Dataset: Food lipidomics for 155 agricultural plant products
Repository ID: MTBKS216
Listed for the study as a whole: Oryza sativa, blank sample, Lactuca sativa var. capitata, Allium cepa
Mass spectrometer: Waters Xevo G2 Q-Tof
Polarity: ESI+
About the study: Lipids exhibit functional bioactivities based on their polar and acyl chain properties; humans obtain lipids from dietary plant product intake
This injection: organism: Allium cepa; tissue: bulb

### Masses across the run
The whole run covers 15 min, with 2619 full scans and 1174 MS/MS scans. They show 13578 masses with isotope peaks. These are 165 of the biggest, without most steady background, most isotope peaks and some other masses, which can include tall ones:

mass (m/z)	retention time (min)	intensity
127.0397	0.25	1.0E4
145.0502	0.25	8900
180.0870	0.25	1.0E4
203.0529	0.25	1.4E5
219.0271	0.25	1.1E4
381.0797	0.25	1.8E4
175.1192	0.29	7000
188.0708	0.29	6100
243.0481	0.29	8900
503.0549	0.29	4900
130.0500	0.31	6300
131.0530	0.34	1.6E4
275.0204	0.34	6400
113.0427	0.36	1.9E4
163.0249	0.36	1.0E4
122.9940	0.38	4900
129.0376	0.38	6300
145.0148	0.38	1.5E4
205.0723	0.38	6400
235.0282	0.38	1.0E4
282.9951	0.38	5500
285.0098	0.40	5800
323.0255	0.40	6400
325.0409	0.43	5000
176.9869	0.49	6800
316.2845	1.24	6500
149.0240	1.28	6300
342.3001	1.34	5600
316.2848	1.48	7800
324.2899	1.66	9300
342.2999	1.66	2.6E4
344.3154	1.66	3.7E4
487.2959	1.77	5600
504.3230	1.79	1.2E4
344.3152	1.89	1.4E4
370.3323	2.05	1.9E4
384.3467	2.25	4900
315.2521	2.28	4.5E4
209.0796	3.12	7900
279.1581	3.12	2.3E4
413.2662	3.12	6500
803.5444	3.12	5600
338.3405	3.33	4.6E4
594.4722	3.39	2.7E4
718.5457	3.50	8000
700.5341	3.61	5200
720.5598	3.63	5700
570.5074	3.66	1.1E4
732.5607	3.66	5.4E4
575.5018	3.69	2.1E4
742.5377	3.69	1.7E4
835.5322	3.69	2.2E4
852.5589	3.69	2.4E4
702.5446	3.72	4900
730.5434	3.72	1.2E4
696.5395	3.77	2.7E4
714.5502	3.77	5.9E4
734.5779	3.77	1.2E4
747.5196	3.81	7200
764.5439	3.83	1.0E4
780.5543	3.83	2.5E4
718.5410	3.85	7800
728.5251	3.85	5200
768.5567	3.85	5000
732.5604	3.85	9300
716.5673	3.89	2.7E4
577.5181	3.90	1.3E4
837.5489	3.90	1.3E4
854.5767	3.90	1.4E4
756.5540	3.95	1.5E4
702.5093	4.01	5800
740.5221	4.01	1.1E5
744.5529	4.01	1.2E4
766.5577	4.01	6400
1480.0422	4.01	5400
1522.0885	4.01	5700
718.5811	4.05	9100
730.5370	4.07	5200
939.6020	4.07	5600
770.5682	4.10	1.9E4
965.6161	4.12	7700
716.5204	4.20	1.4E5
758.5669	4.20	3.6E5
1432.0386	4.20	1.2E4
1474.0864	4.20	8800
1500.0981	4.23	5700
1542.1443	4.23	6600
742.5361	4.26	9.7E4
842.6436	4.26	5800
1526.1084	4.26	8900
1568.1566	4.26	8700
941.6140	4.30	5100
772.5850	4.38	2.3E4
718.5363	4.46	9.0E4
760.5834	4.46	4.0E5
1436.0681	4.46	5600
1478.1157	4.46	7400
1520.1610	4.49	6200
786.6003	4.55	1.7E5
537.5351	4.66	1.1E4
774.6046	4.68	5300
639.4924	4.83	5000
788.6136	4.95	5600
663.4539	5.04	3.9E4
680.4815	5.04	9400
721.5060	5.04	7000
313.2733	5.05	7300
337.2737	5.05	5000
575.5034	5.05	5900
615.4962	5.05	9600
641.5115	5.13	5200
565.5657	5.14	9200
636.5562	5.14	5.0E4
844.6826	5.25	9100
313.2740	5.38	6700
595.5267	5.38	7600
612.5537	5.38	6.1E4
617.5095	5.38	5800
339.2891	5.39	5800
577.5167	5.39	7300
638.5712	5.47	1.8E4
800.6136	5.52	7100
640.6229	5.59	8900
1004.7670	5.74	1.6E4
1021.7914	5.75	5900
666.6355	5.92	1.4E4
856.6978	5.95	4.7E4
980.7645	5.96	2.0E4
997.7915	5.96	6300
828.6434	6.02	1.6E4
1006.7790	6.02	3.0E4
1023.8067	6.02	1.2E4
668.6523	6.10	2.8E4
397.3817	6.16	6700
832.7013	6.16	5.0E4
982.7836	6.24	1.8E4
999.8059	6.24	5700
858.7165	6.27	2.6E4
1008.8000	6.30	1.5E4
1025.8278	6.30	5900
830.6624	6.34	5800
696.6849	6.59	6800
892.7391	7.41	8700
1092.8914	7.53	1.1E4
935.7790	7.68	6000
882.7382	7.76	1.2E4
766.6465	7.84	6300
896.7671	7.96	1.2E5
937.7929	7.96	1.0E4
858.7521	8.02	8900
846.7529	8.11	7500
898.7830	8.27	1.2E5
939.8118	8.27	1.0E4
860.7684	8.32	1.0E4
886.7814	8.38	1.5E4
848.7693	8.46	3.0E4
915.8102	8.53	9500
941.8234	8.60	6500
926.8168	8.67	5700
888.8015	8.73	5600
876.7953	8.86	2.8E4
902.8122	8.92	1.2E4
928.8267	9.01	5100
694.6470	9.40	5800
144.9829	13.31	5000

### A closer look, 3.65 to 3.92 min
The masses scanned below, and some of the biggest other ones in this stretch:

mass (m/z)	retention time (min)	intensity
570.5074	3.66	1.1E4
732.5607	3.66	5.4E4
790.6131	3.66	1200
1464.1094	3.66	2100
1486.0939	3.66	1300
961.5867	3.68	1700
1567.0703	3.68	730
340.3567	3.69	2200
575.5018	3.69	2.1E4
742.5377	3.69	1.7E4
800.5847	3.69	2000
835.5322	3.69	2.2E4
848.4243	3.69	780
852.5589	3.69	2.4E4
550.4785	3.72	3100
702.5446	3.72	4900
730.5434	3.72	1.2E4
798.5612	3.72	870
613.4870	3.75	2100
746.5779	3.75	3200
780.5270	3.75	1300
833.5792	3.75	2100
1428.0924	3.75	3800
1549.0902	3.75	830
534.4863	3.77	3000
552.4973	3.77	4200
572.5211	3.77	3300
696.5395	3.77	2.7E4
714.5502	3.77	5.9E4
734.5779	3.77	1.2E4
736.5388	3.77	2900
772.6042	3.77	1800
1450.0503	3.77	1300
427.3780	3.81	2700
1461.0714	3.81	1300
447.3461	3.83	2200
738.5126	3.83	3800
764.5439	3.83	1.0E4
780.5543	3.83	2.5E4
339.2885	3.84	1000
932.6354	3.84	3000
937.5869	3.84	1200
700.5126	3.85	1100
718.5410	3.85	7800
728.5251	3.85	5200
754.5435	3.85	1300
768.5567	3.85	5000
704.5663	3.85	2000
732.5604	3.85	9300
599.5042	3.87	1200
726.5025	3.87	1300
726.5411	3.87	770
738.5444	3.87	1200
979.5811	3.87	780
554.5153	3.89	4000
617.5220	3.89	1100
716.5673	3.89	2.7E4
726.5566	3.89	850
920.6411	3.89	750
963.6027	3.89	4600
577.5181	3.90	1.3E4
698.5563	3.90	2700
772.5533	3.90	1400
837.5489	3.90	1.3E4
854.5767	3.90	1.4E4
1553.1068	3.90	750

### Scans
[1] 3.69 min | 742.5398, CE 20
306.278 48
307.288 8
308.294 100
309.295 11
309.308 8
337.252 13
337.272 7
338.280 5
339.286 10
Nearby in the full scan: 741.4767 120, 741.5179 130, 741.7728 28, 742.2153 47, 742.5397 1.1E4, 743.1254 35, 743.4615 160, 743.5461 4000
Ion C41H77NO8P+, likely [M+H]+ of C41H76NO8P; structure open. Estimated probability 0.89. Class: Glycerophospholipids. A better scan would help confirm this.
Peak assignments: 338.280 C17H41NO3P+; 337.272 C21H37O3+; 308.294 C20H38NO+; 306.278 C20H36NO+

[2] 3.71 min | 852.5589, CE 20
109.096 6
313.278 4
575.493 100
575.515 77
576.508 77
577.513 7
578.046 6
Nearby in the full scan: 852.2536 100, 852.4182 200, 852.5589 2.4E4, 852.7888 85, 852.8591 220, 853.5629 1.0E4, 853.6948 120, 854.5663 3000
Composition C43H83NO13P+; not identified further. Estimated probability 0.95. Class: Glycerophospholipids. This ion alone may not settle the call.
Peak assignments: 576.508 C33H71NO4P+

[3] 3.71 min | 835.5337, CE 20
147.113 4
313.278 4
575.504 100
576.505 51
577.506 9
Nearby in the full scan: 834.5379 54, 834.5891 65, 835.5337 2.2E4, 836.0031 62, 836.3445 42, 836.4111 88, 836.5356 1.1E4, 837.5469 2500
Tentatively the lipid PI 34:2 (C43H79O13P, [M+H]+). Estimated probability 0.63.
Peak assignments: 575.504 C37H67O4+

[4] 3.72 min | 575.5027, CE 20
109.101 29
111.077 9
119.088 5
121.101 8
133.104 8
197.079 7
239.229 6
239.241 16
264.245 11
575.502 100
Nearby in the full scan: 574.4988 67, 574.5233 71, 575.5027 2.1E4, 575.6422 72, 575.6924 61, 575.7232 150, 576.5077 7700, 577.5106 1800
Comes out with scan 3, which has this ion among its fragments, so it may be a piece broken off in the ion source. Without that clue: Best ion formula, uncertain: C37H67O4+.

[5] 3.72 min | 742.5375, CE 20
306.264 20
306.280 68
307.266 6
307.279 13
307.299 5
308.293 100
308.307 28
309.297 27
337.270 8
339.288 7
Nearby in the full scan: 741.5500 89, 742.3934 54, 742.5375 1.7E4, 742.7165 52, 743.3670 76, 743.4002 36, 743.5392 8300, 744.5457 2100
Ion C41H77NO8P+, likely [M+H]+ of C41H76NO8P; structure open. Estimated probability 0.73. Class: Glycerophospholipids.
Peak assignments: 339.288 C21H39O3+; 308.293 C20H38NO+; 307.299 C21H39O+; 306.280 C20H36NO+; 306.264 C16H36NO4+

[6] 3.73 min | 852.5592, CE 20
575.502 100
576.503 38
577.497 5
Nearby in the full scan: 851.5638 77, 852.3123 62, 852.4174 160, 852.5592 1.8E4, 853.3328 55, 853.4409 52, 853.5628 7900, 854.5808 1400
Comes out with scan 3, and the two masses fit one molecule, C43H79O13P, as [M+H]+ there and [M+NH4]+ here. [M+NH4]+ of PI 34:2, C43H79O13P (rule-based lipid annotation).
Peak assignments: 575.502 C37H67O4+

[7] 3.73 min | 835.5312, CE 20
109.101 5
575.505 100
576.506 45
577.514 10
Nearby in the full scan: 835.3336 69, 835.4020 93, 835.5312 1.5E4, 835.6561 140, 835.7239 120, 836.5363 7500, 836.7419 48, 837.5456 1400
Comes out with scan 6, and together they fit one molecule, C43H79O13P, as [M+NH4]+ there and [M+H]+ here. Tentatively the lipid PI 34:2 (C43H79O13P, [M+H]+). Estimated probability 0.64.
Peak assignments: 575.505 C37H67O4+; 109.101 C8H13+

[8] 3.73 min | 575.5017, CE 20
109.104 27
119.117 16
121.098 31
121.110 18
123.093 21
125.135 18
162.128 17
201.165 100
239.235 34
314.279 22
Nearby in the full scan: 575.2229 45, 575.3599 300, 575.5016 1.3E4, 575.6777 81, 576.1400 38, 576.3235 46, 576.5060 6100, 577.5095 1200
Elutes with scan 6, which has this ion among its fragments, so it may be a piece broken off in the ion source. From this scan alone: Small ions: 162.128 C11H16N+, 119.117 C5H15N2O+.

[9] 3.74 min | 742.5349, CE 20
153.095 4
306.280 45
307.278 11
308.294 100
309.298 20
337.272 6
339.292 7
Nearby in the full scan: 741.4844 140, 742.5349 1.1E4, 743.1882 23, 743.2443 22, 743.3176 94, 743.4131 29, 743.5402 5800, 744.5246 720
Ion C41H77NO8P+, likely [M+H]+ of C41H76NO8P; structure open. Estimated probability 0.89. Class: Glycerophospholipids. A better scan would help confirm this.
Peak assignments: 337.272 C21H37O3+; 308.294 C20H38NO+; 306.280 C20H36NO+

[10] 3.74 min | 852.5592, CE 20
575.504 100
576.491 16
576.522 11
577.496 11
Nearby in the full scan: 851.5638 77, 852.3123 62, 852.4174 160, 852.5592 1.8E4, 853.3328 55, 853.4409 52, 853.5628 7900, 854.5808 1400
Elutes with scan 3, and together they fit one molecule, C43H79O13P, as [M+H]+ there and [M+NH4]+ here. PI 34:2, C43H79O13P, [M+NH4]+; phosphatidylinositol by its class-specific fragments. Sum composition; the individual chains are not resolved.
Peak assignments: 575.504 C37H67O4+

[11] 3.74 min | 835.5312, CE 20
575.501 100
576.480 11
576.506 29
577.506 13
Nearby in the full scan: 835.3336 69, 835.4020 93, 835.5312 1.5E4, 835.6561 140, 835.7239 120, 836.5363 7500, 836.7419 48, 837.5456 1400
Comes out with scan 6, and the two masses fit one molecule, C43H79O13P, as [M+NH4]+ there and [M+H]+ here. That would make the ion C43H80O13P+.
Peak assignments: 577.506 C33H69O7+; 575.501 C37H67O4+

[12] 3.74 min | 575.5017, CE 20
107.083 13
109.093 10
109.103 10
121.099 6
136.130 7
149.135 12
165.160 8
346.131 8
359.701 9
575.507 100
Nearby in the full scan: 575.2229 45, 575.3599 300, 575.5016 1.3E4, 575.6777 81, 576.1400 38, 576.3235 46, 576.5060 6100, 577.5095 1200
Elutes with scan 6, which has this ion among its fragments, so it may be a piece formed before the scan. From this scan alone: Best ion formula, uncertain: C37H67O4+. A better scan would help confirm this.

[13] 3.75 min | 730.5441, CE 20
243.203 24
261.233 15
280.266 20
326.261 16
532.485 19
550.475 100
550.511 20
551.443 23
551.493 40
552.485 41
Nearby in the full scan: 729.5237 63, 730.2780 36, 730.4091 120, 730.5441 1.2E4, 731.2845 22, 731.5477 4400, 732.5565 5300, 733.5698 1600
Tentatively the lipid HexCer 34:2;O4 (C40H75NO10, [M+H]+). Estimated probability 0.59.
Peak assignments: 551.443 C37H59O3+; 280.266 C18H34NO+

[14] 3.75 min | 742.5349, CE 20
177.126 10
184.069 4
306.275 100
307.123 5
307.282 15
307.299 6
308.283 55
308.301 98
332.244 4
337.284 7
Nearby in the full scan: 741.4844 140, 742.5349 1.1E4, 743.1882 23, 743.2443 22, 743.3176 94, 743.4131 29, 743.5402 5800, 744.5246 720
Composition C41H77NO8P+; not identified further. A better scan would help confirm this. Much of the strong signal is not assigned to this ion.

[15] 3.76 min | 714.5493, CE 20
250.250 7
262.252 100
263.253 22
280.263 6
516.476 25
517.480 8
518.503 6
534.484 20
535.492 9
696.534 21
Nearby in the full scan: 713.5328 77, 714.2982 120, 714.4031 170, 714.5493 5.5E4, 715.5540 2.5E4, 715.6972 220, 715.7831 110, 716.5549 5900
Tentatively the lipid HexCer 34:2;O3 (C40H75NO9, [M+H]+). Estimated probability 0.52.
Peak assignments: 534.484 C34H64NO3+; 516.476 C34H62NO2+; 280.263 C18H34NO+; 262.252 C18H32N+

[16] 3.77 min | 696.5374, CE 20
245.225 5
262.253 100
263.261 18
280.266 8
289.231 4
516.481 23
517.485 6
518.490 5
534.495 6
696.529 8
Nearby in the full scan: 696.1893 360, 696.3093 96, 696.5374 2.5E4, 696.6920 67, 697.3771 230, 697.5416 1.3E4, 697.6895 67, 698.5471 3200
Appears at about the same time as scan 15, and the two masses fit one molecule, C40H75NO9, as [M+H]+ there and [M+H-H2O]+ here. So this ion is probably C40H74NO8+.
Peak assignments: 518.490 C34H64NO2+; 516.481 C34H62NO2+; 262.253 C18H32N+; 245.225 C18H29+

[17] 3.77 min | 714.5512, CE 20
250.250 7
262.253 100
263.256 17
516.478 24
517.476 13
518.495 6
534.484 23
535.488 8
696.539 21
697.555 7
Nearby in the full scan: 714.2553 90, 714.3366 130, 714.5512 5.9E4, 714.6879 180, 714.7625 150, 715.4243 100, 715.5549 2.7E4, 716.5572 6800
Tentatively the lipid HexCer 34:2;O3 (C40H75NO9, [M+H]+). Estimated probability 0.59.
Peak assignments: 696.539 C40H74NO8+; 534.484 C34H64NO3+; 518.495 C34H64NO2+; 517.476 C38H61+; 516.478 C34H62NO2+; 262.253 C18H32N+

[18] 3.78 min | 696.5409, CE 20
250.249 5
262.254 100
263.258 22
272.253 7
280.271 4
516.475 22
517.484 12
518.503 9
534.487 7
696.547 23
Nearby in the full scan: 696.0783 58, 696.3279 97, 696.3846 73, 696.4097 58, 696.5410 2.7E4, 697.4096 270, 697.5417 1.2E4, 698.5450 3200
Elutes with scan 15, and the two masses fit one molecule, C40H75NO9, as [M+H]+ there and [M+H-H2O]+ here. That would make the ion C40H74NO8+.
Peak assignments: 696.547 C40H74NO8+ (precursor); 534.487 C34H64NO3+; 517.484 C31H65O5+; 262.254 C18H32N+

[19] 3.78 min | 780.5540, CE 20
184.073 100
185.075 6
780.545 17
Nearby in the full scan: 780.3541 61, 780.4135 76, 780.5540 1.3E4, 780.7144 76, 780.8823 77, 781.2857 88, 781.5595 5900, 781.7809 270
Ion C44H79NO8P+, likely [M+H]+ of C44H78NO8P; structure open. Estimated probability 0.91. Class: Glycerophospholipids.
Peak assignments: 780.545 C44H79NO8P+ (precursor); 184.073 C5H15NO4P+

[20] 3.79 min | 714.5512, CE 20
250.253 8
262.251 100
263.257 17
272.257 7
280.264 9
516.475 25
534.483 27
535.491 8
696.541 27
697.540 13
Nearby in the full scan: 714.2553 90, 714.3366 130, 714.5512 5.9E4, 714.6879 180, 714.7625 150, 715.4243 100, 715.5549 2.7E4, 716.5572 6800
Tentatively the lipid HexCer 34:2;O3 (C40H75NO9, [M+H]+). Estimated probability 0.52.
Peak assignments: 696.541 C40H74NO8+; 535.491 C38H63O+; 516.475 C34H62NO2+; 280.264 C18H34NO+; 272.257 C16H34NO2+; 262.251 C18H32N+; 250.253 C17H32N+

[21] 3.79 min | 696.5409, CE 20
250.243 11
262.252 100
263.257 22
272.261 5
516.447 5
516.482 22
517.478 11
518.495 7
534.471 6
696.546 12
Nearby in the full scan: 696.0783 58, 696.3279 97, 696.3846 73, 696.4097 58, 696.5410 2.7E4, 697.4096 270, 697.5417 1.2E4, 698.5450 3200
Comes out with scan 15, and together they fit one molecule, C40H75NO9, as [M+H]+ there and [M+H-H2O]+ here. The ion is then C40H74NO8+.
Peak assignments: 696.546 C40H74NO8+ (precursor); 518.495 C34H64NO2+; 517.478 C38H61+; 516.482 C34H62NO2+; 272.261 C16H34NO2+; 262.252 C18H32N+

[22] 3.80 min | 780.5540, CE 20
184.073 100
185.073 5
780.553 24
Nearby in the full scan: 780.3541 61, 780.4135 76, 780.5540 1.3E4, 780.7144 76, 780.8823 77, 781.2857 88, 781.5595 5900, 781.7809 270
Ion C44H79NO8P+, likely [M+H]+ of C44H78NO8P; structure open. Estimated probability 1.00. Class: Glycerophospholipids.
Peak assignments: 780.553 C44H79NO8P+ (precursor); 184.073 C5H15NO4P+

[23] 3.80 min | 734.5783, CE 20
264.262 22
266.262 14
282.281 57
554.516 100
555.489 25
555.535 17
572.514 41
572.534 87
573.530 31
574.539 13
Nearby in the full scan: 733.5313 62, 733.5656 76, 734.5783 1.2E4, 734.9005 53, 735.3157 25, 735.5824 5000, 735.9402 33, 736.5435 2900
Likely the lipid HexCer 34:0;O4 (C40H79NO10, [M+H]+). Estimated probability 0.88.
Peak assignments: 555.535 C35H71O4+; 554.516 C34H68NO4+; 282.281 C18H36NO+

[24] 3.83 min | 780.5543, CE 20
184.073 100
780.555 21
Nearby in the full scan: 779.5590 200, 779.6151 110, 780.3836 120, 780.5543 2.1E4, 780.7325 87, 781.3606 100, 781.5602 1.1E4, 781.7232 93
PC 36:5, C44H78NO8P, [M+H]+; phosphatidylcholine by its class-specific fragments.
Peak assignments: 780.555 C44H79NO8P+ (precursor); 184.073 C5H15NO4P+

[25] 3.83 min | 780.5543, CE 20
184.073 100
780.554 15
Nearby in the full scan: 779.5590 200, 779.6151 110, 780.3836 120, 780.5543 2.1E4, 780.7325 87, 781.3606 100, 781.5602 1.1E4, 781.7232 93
Ion C44H79NO8P+, likely [M+H]+ of C44H78NO8P; structure open. Estimated probability 0.96.
Peak assignments: 780.554 C44H79NO8P+ (precursor); 184.073 C5H15NO4P+

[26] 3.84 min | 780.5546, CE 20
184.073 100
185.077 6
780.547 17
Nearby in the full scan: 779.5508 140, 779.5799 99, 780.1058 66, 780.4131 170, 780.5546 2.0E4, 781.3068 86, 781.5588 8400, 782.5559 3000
[M+H]+ of PC 36:5, C44H78NO8P (rule-based lipid annotation).
Peak assignments: 780.547 C44H79NO8P+ (precursor); 184.073 C5H15NO4P+

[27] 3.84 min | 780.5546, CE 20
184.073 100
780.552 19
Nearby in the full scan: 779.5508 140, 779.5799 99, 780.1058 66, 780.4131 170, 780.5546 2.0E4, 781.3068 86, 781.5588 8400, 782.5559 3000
phosphatidylcholine; PC 36:5; C44H78NO8P; [M+H]+. Sum composition; the individual chains are not resolved.
Peak assignments: 780.552 C44H79NO8P+ (precursor); 184.073 C5H15NO4P+

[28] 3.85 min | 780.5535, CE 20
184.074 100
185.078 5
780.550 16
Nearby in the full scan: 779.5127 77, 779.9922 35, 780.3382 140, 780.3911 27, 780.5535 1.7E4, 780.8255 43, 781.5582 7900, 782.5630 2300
Ion C44H79NO8P+, likely [M+H]+ of C44H78NO8P; structure open. Estimated probability 0.93.
Peak assignments: 780.550 C44H79NO8P+ (precursor); 184.074 C5H15NO4P+

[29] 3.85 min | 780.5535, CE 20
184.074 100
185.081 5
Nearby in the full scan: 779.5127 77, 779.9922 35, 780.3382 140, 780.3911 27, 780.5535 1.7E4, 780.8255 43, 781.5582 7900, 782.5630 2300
Level 3: PC 36:5 | C44H78NO8P | [M+H]+.
Peak assignments: 185.081 C9H13O4+; 184.074 C5H15NO4P+

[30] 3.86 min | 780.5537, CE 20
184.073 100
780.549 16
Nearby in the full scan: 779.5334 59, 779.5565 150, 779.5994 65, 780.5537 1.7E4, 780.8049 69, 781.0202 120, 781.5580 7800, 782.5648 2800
PC 36:5, C44H78NO8P, [M+H]+; phosphatidylcholine by its class-specific fragments. Sum composition; the individual chains are not resolved.
Peak assignments: 780.549 C44H79NO8P+ (precursor); 184.073 C5H15NO4P+

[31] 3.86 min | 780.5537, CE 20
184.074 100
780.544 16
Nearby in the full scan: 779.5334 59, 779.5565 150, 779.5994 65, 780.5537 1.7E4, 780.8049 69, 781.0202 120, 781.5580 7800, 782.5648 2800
Ion C44H79NO8P+, likely [M+H]+ of C44H78NO8P; structure open. Estimated probability 0.90.
Peak assignments: 184.074 C5H15NO4P+

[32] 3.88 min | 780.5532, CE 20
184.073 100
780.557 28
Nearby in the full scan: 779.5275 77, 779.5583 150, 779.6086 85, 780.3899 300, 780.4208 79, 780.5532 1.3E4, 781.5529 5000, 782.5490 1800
Lipid: PC 36:5 (C44H78NO8P, [M+H]+).
Peak assignments: 780.557 C44H79NO8P+ (precursor); 184.073 C5H15NO4P+

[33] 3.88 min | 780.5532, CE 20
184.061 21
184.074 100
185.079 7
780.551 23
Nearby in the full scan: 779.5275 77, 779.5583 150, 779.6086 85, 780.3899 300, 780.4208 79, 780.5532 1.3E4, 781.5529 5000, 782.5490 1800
Lipid: PC 36:5 (C44H78NO8P, [M+H]+).
Peak assignments: 780.551 C44H79NO8P+ (precursor); 184.074 C5H15NO4P+; 184.061 C8H10NO4+

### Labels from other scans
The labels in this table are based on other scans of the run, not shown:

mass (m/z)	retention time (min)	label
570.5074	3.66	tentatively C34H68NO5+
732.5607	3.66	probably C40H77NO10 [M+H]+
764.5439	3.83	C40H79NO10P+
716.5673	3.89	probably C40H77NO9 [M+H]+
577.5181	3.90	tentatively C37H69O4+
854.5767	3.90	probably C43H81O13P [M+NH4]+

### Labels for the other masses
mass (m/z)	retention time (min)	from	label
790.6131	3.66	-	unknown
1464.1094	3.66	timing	probably [2M+H]+ of the molecule that gives 732.5607 (C40H77NO10)
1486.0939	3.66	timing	probably [2M+Na]+ of the molecule that gives 732.5607 (C40H77NO10)
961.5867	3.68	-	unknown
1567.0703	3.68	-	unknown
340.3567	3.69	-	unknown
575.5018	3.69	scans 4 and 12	tentatively C37H67O4+
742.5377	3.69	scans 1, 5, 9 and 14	probably C41H76NO8P [M+H]+
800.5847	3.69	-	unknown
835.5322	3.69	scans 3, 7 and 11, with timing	probably [M+H]+ of the molecule that gives 852.5589 (PI 34:2)
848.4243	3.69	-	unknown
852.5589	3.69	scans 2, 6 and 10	PI 34:2, C43H79O13P [M+NH4]+
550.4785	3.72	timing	probably an in-source fragment of the molecule that gives 730.5434 (tentatively HexCer 34:2;O4)
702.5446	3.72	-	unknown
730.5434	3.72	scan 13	tentatively HexCer 34:2;O4, C40H75NO10 [M+H]+
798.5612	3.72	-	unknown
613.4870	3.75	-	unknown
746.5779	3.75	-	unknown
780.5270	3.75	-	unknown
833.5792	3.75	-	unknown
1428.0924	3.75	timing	probably [2M+H]+ of the molecule that gives 714.5502 (tentatively HexCer 34:2;O3)
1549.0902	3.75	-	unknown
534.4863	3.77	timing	probably an in-source fragment of the molecule that gives 714.5502 (tentatively HexCer 34:2;O3)
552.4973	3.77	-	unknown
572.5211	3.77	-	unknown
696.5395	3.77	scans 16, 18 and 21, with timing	probably [M+H-H2O]+ of the molecule that gives 714.5502 (tentatively HexCer 34:2;O3)
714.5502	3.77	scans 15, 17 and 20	tentatively HexCer 34:2;O3, C40H75NO9 [M+H]+
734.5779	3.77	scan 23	likely HexCer 34:0;O4, C40H79NO10 [M+H]+
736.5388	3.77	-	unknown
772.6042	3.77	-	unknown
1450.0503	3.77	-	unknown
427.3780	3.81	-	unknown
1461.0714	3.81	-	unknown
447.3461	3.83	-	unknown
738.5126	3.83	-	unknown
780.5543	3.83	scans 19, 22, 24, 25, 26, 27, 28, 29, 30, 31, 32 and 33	PC 36:5, C44H78NO8P [M+H]+
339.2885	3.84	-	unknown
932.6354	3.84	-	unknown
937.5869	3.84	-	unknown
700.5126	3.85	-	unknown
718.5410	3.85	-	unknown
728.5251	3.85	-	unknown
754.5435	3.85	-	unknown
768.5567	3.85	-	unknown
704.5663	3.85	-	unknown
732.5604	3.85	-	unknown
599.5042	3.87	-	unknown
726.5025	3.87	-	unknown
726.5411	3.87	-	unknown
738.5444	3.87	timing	probably [M+Na]+ of the molecule that gives 716.5673 (C40H77NO9)
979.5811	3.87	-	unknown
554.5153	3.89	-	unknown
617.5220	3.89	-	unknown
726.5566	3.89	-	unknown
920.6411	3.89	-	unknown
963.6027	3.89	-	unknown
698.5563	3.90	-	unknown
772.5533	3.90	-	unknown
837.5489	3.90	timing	probably [M+H]+ of the molecule that gives 854.5767 (C43H81O13P)
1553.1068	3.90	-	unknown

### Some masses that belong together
- At 3.66 min, 3 masses probably come from one molecule, C40H77NO10: 732.5607 [M+H]+, 1464.1094 [2M+H]+ and 1486.0939 [2M+Na]+.
- At 3.69 min, 2 masses probably come from one molecule, PI 34:2 (C43H79O13P): 852.5589 [M+NH4]+ and 835.5322 [M+H]+.
- At 3.72 min, 2 masses probably come from one molecule, tentatively HexCer 34:2;O4 (C40H75NO10): 730.5434 [M+H]+ and 550.4785 fragment.
- At 3.77 min, 4 masses probably come from one molecule, tentatively HexCer 34:2;O3 (C40H75NO9): 714.5502 [M+H]+, 696.5395 [M+H-H2O]+, 1428.0924 [2M+H]+ and 534.4863 fragment.
- At 3.89 min, 2 masses probably come from one molecule, C40H77NO9: 716.5673 [M+H]+ and 738.5444 [M+Na]+.
- At 3.90 min, 2 masses probably come from one molecule, C43H81O13P: 854.5767 [M+NH4]+ and 837.5489 [M+H]+.